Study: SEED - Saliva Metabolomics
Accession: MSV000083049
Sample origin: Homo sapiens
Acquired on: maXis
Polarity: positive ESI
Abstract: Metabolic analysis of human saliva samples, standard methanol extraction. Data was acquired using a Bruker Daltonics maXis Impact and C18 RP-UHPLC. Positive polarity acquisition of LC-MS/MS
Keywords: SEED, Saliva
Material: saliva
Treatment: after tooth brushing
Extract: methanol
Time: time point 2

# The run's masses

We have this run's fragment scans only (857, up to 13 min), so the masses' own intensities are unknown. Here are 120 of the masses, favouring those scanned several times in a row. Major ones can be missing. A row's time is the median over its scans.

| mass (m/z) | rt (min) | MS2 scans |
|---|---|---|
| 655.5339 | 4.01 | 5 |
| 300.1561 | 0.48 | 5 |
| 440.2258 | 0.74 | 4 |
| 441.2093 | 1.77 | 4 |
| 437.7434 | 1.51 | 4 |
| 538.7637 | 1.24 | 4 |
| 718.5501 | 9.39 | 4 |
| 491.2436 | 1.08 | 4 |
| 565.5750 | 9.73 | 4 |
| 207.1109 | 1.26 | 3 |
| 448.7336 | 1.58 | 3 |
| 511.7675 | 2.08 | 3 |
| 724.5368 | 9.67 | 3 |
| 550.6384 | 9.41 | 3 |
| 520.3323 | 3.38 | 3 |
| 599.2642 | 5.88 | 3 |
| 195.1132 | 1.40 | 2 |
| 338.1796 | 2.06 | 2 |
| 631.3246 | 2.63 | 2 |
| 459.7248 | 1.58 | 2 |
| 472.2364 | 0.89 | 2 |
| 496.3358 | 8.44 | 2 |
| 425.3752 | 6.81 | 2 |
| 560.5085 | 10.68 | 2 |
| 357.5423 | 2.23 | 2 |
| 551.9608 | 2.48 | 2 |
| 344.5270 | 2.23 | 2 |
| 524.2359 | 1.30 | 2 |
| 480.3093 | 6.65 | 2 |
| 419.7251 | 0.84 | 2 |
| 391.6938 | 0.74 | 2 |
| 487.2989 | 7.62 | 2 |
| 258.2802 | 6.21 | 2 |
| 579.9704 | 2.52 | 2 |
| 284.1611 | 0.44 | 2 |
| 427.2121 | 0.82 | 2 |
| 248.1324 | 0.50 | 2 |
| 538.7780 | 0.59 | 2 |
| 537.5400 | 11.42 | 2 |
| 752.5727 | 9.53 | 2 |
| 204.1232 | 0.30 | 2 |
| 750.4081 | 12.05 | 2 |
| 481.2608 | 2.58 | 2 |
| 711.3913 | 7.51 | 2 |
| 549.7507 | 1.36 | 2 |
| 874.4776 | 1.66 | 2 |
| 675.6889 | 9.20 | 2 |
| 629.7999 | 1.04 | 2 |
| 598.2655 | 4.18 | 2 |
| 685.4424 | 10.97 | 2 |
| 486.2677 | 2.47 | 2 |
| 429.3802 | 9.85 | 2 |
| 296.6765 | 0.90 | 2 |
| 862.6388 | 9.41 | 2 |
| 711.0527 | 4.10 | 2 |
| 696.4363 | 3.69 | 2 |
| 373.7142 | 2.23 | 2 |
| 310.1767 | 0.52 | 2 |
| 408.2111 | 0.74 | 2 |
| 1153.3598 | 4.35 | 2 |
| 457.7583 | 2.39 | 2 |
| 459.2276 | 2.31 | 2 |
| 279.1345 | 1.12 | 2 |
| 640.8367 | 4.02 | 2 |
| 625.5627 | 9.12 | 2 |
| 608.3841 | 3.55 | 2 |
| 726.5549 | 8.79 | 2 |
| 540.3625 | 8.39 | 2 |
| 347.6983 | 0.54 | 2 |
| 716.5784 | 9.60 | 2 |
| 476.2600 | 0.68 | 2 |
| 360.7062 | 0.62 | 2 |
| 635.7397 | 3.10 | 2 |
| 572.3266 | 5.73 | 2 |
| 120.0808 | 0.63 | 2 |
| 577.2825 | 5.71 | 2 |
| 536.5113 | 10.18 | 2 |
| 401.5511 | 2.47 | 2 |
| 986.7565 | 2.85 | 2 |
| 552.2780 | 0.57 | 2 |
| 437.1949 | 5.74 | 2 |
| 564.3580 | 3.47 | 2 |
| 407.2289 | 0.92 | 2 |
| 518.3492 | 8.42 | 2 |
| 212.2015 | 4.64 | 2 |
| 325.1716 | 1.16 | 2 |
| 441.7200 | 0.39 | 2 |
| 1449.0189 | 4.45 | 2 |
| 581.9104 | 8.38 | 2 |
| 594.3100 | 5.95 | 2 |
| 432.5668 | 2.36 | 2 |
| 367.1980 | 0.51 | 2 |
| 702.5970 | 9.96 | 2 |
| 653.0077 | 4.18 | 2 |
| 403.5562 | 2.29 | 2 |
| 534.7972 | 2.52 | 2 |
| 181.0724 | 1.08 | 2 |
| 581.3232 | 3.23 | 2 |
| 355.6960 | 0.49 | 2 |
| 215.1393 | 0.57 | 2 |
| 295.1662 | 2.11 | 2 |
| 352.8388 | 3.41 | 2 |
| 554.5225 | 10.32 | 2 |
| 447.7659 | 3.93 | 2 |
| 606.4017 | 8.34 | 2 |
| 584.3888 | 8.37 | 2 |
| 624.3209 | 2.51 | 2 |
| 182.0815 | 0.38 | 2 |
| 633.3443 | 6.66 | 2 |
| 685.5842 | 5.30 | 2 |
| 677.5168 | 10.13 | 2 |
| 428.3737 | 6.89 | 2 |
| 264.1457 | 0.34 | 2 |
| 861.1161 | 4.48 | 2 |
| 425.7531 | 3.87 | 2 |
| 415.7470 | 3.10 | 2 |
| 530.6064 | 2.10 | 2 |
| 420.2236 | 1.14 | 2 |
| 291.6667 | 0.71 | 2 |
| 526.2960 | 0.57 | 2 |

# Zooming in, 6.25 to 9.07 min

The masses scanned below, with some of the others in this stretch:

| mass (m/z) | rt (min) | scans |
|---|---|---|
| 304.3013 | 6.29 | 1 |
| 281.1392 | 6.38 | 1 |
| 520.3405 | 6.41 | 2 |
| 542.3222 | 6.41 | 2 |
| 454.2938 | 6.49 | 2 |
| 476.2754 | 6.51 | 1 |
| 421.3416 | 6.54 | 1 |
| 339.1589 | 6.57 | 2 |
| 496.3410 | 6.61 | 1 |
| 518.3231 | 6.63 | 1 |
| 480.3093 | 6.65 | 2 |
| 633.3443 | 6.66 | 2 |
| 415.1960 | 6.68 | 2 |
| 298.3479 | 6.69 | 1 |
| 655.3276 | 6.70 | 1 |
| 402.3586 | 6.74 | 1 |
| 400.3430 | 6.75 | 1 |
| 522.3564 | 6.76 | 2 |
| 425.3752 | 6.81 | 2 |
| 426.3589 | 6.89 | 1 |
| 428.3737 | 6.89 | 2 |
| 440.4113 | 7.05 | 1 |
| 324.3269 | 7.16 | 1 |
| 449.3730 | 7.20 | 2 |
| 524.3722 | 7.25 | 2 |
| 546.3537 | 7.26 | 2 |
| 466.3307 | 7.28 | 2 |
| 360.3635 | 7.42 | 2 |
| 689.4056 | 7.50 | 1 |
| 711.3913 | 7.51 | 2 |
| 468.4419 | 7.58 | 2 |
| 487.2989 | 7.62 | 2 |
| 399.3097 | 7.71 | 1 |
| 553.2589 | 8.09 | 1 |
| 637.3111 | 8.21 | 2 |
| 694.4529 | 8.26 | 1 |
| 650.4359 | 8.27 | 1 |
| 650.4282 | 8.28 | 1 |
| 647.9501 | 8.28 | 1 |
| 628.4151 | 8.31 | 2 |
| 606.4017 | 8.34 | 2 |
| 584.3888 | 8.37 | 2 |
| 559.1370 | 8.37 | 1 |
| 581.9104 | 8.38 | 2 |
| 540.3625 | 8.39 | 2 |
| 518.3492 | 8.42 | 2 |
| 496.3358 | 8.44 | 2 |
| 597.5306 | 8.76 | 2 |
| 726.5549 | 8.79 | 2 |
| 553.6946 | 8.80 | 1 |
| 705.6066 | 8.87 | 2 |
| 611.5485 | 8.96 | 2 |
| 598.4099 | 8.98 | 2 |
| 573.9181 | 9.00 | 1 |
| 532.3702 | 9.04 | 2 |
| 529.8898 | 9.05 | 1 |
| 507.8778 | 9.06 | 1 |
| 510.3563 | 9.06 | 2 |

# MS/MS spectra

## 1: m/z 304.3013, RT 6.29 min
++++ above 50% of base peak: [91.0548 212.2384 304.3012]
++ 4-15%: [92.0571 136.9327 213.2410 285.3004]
Benzododecinium, CCCCCCCCCCCC[N+](C)(C)Cc1ccccc1 or a close isomer (C21H38N, [M]+).
Fragment ions:
91.0548: C7H7+
304.3012: C21H38N+ precursor

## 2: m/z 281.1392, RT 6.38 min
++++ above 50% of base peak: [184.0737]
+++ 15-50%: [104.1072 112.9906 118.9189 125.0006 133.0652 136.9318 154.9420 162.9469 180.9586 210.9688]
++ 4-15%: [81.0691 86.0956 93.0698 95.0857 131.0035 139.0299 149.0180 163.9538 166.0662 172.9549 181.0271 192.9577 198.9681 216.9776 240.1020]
Low-mass fragments fit 104.1072 C5H14NO+, 95.0857 C7H11+, 93.0698 C7H9+. Commonly read as 104.1072 (choline), though other structures fit.

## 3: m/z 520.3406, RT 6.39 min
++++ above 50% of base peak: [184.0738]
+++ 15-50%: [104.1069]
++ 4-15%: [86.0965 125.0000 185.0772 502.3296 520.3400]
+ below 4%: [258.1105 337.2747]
LPC 18:2, C26H50NO7P, [M+H]+; lysophosphatidylcholine by its class-specific fragments.
Fragment ions:
86.0965: C5H12N+
104.1069: C5H14NO+
125.0000: C2H6O4P+
184.0738: C5H15NO4P+
502.3296: C26H49NO6P+ loss of H2O
520.3400: C26H51NO7P+ precursor

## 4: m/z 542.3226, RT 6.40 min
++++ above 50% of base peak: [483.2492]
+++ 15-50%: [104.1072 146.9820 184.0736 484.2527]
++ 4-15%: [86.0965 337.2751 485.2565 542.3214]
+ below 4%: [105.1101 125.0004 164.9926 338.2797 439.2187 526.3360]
Elutes with scan 3, and together they fit one molecule, C26H50NO7P, as [M+H]+ there and [M+Na]+ here. That would make the ion C26H50NNaO7P+.
Fragment ions:
86.0965: C5H12N+
104.1072: C5H14NO+
146.9820: C2H5NaO4P+
337.2751: C21H37O3+
483.2492: C23H41NaO7P+ loss of C3H9N
542.3214: C26H50NNaO7P+ precursor

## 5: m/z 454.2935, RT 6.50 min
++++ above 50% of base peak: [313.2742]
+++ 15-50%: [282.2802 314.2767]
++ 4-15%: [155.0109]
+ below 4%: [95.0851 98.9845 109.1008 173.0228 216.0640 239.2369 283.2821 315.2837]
Fragments are those of a lysophosphatidylethanolamine. Mass fits LPE 16:0, C21H44NO7P, as [M+H]+.
Fragment ions:
155.0109: C3H8O5P+
282.2802: C18H36NO+
313.2742: C19H37O3+

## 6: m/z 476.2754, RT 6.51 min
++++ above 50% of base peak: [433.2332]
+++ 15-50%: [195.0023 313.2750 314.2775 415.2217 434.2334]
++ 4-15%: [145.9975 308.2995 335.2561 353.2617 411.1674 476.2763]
Appears at about the same time as scan 5, and the two masses fit one molecule, C21H44NO7P, as [M+H]+ there and [M+Na]+ here. [M+Na]+ of C21H44NO7P. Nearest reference: LPE 16:0; the fit is partial. The spectrum gives chain length, not branching or attachment site.
Fragment ions:
145.9975: C2H6NNaO3P+
195.0023: C3H9NaO6P+
313.2750: C19H37O3+
415.2217: C19H37NaO6P+ loss of C2H7NO
433.2332: C19H39NaO7P+ loss of C2H5N
476.2763: C21H44NNaO7P+ precursor

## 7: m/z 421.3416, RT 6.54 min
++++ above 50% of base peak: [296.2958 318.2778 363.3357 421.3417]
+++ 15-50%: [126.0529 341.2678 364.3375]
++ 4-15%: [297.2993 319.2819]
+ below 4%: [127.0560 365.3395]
[M+Na]+ of C23H46N2O3; a weak lead is pendecamaine, CCCCCCCCCCCCCCCC(=O)NCCC[N+](C)(C)CC(=O)[O-] or something close to it.
Fragment ions:
126.0529: C4H9NNaO2+
296.2958: C19H38NO+
421.3417: C23H46N2NaO3+ precursor

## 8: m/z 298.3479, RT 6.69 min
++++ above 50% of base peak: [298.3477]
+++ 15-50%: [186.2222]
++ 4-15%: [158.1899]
The ion is C20H44N+.
Fragment ions:
158.1899: C10H24N+
186.2222: C12H28N+
298.3477: C20H44N+ precursor

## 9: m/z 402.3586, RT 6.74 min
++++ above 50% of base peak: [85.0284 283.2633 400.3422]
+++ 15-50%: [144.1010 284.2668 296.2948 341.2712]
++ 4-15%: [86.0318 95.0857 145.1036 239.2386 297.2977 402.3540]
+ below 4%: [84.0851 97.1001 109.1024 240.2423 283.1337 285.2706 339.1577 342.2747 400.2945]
Tentative composition C23H48NO4+. A better scan would help confirm this.
Fragment ions:
85.0284: C4H5O2+
95.0857: C7H11+
144.1010: C7H14NO2+
283.2633: C18H35O2+
296.2948: C19H38NO+
402.3540: C23H48NO4+ precursor
Chance of each structure:
0.09 2-hexadecanoyloxyethyl-bis(2-hydroxyethyl)-methylazanium, CCCCCCCCCCCCCCCC(=O)OCC[N+](C)(CCO)CCO as [M]+
0.07 CCCCCCCCCCCCCCCC(=O)OCCN(C)CCOCCO as [M+H]+ (in silico)
0.84 not listed

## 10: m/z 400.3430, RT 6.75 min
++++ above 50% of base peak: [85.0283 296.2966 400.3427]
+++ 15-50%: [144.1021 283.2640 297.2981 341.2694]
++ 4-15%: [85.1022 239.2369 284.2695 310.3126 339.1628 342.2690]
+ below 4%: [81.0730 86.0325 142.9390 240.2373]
CAR 16:0, C23H45NO4, [M+H]+; acylcarnitine by its class-specific fragments.
Fragment ions:
85.0283: C4H5O2+
144.1021: C7H14NO2+
239.2369: C16H31O+
283.2640: C18H35O2+
341.2694: C20H37O4+ loss of C3H9N
400.3427: C23H46NO4+ precursor

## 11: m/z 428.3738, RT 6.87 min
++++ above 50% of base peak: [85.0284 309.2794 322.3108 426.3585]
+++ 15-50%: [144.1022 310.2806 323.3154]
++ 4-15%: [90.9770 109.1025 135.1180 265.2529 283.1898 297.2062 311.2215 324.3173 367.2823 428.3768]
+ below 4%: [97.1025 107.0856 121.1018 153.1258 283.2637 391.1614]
The ion is C25H50NO4+.
Fragment ions:
85.0284: C4H5O2+
144.1022: C7H14NO2+
265.2529: C18H33O+
309.2794: C20H37O2+
322.3108: C21H40NO+
428.3768: C25H50NO4+ precursor
Chance of each structure for C25H50NO4 [M]+:
0.10 CCCCCCCCCCCCCCCCOC(=O)CC(C[N+](C)(C)C)OC(C)=O (in silico)
0.90 not listed

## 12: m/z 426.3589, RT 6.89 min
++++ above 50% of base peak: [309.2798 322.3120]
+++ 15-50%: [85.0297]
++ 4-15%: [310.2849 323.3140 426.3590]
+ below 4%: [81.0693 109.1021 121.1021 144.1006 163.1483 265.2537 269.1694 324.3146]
Tentative composition C25H48NO4+.
Fragment ions:
309.2798: C20H37O2+
322.3120: C21H40NO+
426.3590: C25H48NO4+ precursor

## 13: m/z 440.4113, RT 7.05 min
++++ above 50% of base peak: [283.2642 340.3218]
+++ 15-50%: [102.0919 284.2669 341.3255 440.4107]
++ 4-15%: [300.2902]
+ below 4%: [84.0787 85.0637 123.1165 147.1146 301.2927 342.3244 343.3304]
Likely formula C27H53NO3 ([M+H]+, ion C27H54NO3+).
Fragment ions:
102.0919: C5H12NO+
283.2642: C18H35O2+
300.2902: C18H38NO2+
340.3218: C21H42NO2+
440.4107: C27H54NO3+ precursor
Chance of each structure for C27H53NO3 [M+H]+:
0.21 CCCCCCCCCCCCCCCC(=O)OCCN1C(C)(C)CC(O)CC1(C)C (in silico)
0.79 not listed

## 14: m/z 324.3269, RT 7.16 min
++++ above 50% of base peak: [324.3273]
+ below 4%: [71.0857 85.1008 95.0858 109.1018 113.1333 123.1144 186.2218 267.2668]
The ion is C21H42NO+.
Fragment ions:
71.0857: C5H11+
85.1008: C6H13+
95.0858: C7H11+
109.1018: C8H13+
113.1333: C8H17+
186.2218: C12H28N+
324.3273: C21H42NO+ precursor

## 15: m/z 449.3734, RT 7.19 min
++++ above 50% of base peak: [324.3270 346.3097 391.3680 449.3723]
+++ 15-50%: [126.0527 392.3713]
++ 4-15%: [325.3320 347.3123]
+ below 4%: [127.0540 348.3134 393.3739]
[M+Na]+ of C25H50N2O3; a weak lead is carboxymethyl-dimethyl-[3-(octadecanoylamino)propyl]azanium, CCCCCCCCCCCCCCCCCC(=O)NCCC[N+](C)(C)CC(=O)[O-] or something close to it.
Fragment ions:
126.0527: C4H9NNaO2+
324.3270: C21H42NO+
391.3680: C25H47N2O+
449.3723: C25H50N2NaO3+ precursor

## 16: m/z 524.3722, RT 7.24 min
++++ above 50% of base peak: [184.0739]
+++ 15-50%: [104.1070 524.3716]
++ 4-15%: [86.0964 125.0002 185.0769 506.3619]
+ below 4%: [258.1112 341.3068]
Level 3: LPC 18:0 | C26H54NO7P | [M+H]+.
Fragment ions:
86.0964: C5H12N+
104.1070: C5H14NO+
125.0002: C2H6O4P+
184.0739: C5H15NO4P+
506.3619: C26H53NO6P+ loss of H2O
524.3716: C26H55NO7P+ precursor

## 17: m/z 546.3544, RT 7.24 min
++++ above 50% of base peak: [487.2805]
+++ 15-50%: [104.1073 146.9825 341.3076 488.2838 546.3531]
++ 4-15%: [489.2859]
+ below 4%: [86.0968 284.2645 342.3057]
Elutes with scan 16, and together they fit one molecule, C26H54NO7P, as [M+H]+ there and [M+Na]+ here. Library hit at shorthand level: LPC 18:0 | C26H54NO7P | [M+Na]+.
Fragment ions:
86.0968: C5H12N+
104.1073: C5H14NO+
146.9825: C2H5NaO4P+
341.3076: C24H39N+•
487.2805: C23H45NaO7P+ loss of C3H9N
546.3531: C26H54NNaO7P+ precursor

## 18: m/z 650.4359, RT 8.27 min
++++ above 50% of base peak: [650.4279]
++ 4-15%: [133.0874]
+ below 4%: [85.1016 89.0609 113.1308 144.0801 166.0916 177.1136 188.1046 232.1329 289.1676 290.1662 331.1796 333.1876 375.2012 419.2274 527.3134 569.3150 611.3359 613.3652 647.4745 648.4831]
Low-mass fragments fit 144.0801 C10H10N+, 85.1016 C6H13+.

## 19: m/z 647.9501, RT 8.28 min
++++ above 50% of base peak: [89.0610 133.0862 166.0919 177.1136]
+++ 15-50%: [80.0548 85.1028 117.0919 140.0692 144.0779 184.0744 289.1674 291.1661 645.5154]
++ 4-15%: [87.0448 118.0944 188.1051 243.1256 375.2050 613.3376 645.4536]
Low-mass fragments fit 133.0862 C6H13O3+, 87.0448 C4H7O2+. Commonly read as 133.0862 (polyethylene glycol unit), though other structures fit.

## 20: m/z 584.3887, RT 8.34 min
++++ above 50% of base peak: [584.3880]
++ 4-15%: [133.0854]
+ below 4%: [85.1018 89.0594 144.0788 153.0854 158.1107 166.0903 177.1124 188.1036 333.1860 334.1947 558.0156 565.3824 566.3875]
Low-mass fragments fit 89.0594 C4H9O2+, 85.1018 C6H13+. Commonly read as 89.0594 (polyethylene glycol unit), though other structures fit.

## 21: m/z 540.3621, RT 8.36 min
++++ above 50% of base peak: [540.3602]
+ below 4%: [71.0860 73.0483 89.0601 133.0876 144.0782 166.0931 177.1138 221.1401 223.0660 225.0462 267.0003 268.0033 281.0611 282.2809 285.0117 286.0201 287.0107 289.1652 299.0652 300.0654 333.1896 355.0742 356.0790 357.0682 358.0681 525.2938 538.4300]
Low-mass fragments fit 89.0601 C4H9O2+, 71.0860 C5H11+. Commonly read as 89.0601 (polyethylene glycol unit), though other structures fit.

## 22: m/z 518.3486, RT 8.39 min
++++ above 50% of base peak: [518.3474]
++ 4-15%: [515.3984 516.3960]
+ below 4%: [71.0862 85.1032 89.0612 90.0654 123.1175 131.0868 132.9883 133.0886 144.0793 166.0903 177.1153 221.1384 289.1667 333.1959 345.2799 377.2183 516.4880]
Low-mass fragments fit 123.1175 C9H15+, 71.0862 C5H11+.

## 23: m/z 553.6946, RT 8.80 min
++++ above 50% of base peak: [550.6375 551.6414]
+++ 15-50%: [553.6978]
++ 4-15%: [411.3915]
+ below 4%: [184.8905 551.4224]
Likely inorganic or metal-containing ion.

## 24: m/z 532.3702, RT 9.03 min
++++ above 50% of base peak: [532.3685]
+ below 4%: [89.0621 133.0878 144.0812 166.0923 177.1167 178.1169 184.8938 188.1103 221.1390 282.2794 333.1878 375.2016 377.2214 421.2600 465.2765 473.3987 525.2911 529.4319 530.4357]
The ion is C24H54NO11+. A better scan would help confirm this.

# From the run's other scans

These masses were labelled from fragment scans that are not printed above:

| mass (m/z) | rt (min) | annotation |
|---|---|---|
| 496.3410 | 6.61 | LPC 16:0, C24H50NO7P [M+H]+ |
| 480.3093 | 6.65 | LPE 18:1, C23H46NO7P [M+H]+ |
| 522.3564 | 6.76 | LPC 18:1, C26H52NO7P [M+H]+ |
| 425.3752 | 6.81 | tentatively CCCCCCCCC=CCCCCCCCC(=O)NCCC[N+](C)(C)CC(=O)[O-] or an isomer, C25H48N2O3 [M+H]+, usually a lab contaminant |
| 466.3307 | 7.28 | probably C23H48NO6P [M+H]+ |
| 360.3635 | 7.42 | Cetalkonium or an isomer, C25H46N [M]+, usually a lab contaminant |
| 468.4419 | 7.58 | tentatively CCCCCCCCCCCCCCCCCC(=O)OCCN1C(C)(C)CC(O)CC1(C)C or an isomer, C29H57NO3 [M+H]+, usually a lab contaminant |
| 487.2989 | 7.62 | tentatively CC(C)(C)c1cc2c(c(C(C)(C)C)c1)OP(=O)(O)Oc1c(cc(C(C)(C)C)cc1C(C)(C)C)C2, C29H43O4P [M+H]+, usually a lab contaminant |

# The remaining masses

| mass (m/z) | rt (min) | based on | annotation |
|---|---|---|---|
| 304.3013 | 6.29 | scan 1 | Benzododecinium or an isomer, C21H38N [M]+, usually a lab contaminant |
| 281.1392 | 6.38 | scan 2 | no label |
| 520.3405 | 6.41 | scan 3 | LPC 18:2, C26H50NO7P [M+H]+ |
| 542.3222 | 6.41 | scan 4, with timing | probably [M+Na]+ of the molecule that gives 520.3405 (LPC 18:2) |
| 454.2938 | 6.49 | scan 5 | LPE 16:0, C21H44NO7P [M+H]+ |
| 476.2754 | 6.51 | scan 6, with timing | probably [M+Na]+ of the molecule that gives 454.2938 (LPE 16:0) |
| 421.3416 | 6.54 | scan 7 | tentatively pendecamaine or an isomer, C23H46N2O3 [M+Na]+, usually a lab contaminant |
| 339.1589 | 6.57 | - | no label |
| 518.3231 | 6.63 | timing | probably [M+Na]+ of the molecule that gives 496.3410 (LPC 16:0) |
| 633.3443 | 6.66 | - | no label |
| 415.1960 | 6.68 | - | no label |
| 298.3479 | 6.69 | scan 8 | C20H44N+ |
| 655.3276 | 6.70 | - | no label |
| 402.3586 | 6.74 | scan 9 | tentatively C23H48NO4+ |
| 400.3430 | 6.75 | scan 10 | CAR 16:0, C23H45NO4 [M+H]+ |
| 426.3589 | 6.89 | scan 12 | tentatively C25H48NO4+ |
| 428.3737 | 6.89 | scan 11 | C25H50NO4+ |
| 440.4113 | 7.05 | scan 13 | probably C27H53NO3 [M+H]+ |
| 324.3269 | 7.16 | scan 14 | C21H42NO+ |
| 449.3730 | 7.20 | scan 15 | tentatively carboxymethyl-dimethyl-[3-(octadecanoylamino)propyl]azanium or an isomer, C25H50N2O3 [M+Na]+, usually a lab contaminant |
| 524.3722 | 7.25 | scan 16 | LPC 18:0, C26H54NO7P [M+H]+ |
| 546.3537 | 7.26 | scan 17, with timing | probably [M+Na]+ of the molecule that gives 524.3722 (LPC 18:0) |
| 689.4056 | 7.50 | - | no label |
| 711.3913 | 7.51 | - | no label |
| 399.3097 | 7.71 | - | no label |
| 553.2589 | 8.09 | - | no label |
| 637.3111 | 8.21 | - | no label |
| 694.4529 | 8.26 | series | likely a PEG-type polymer or detergent, one of a series with steps of C2H4O |
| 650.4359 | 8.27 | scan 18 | no label |
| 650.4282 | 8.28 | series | likely a PEG-type polymer or detergent, one of a series with steps of C2H4O |
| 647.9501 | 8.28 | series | likely a PEG-type polymer or detergent, one of a series with steps of C2H4O |
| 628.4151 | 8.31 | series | likely a PEG-type polymer or detergent, one of a series with steps of C2H4O |
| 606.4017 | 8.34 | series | likely a PEG-type polymer or detergent, one of a series with steps of C2H4O |
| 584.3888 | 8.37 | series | likely a PEG-type polymer or detergent, one of a series with steps of C2H4O |
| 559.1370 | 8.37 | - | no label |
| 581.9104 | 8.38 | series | likely a PEG-type polymer or detergent, one of a series with steps of C2H4O |
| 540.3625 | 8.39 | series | likely a PEG-type polymer or detergent, one of a series with steps of C2H4O |
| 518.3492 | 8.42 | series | likely a PEG-type polymer or detergent, one of a series with steps of C2H4O |
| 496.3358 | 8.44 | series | likely a PEG-type polymer or detergent, one of a series with steps of C2H4O |
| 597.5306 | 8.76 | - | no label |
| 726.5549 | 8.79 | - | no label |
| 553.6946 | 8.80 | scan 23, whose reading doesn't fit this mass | no label |
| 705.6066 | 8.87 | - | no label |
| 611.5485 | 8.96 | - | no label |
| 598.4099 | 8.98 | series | likely a PEG-type polymer or detergent, one of a series with steps of C2H4O |
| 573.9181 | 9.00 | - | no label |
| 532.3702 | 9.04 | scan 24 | probably C24H54NO11+, in a PEG-type series, so probably a contaminant |
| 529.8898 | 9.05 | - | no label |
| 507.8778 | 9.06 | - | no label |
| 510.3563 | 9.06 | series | likely a PEG-type polymer or detergent, one of a series with steps of C2H4O |

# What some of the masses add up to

- At 6.41 min, 2 masses probably come from one molecule, LPC 18:2 (C26H50NO7P): 520.3405 [M+H]+ and 542.3222 [M+Na]+.
- At 6.49 min, 2 masses probably come from one molecule, LPE 16:0 (C21H44NO7P): 454.2938 [M+H]+ and 476.2754 [M+Na]+.
- At 6.61 min, 2 masses probably come from one molecule, LPC 16:0 (C24H50NO7P): 496.3410 [M+H]+ and 518.3231 [M+Na]+.
- At 7.25 min, 2 masses probably come from one molecule, LPC 18:0 (C26H54NO7P): 524.3722 [M+H]+ and 546.3537 [M+Na]+.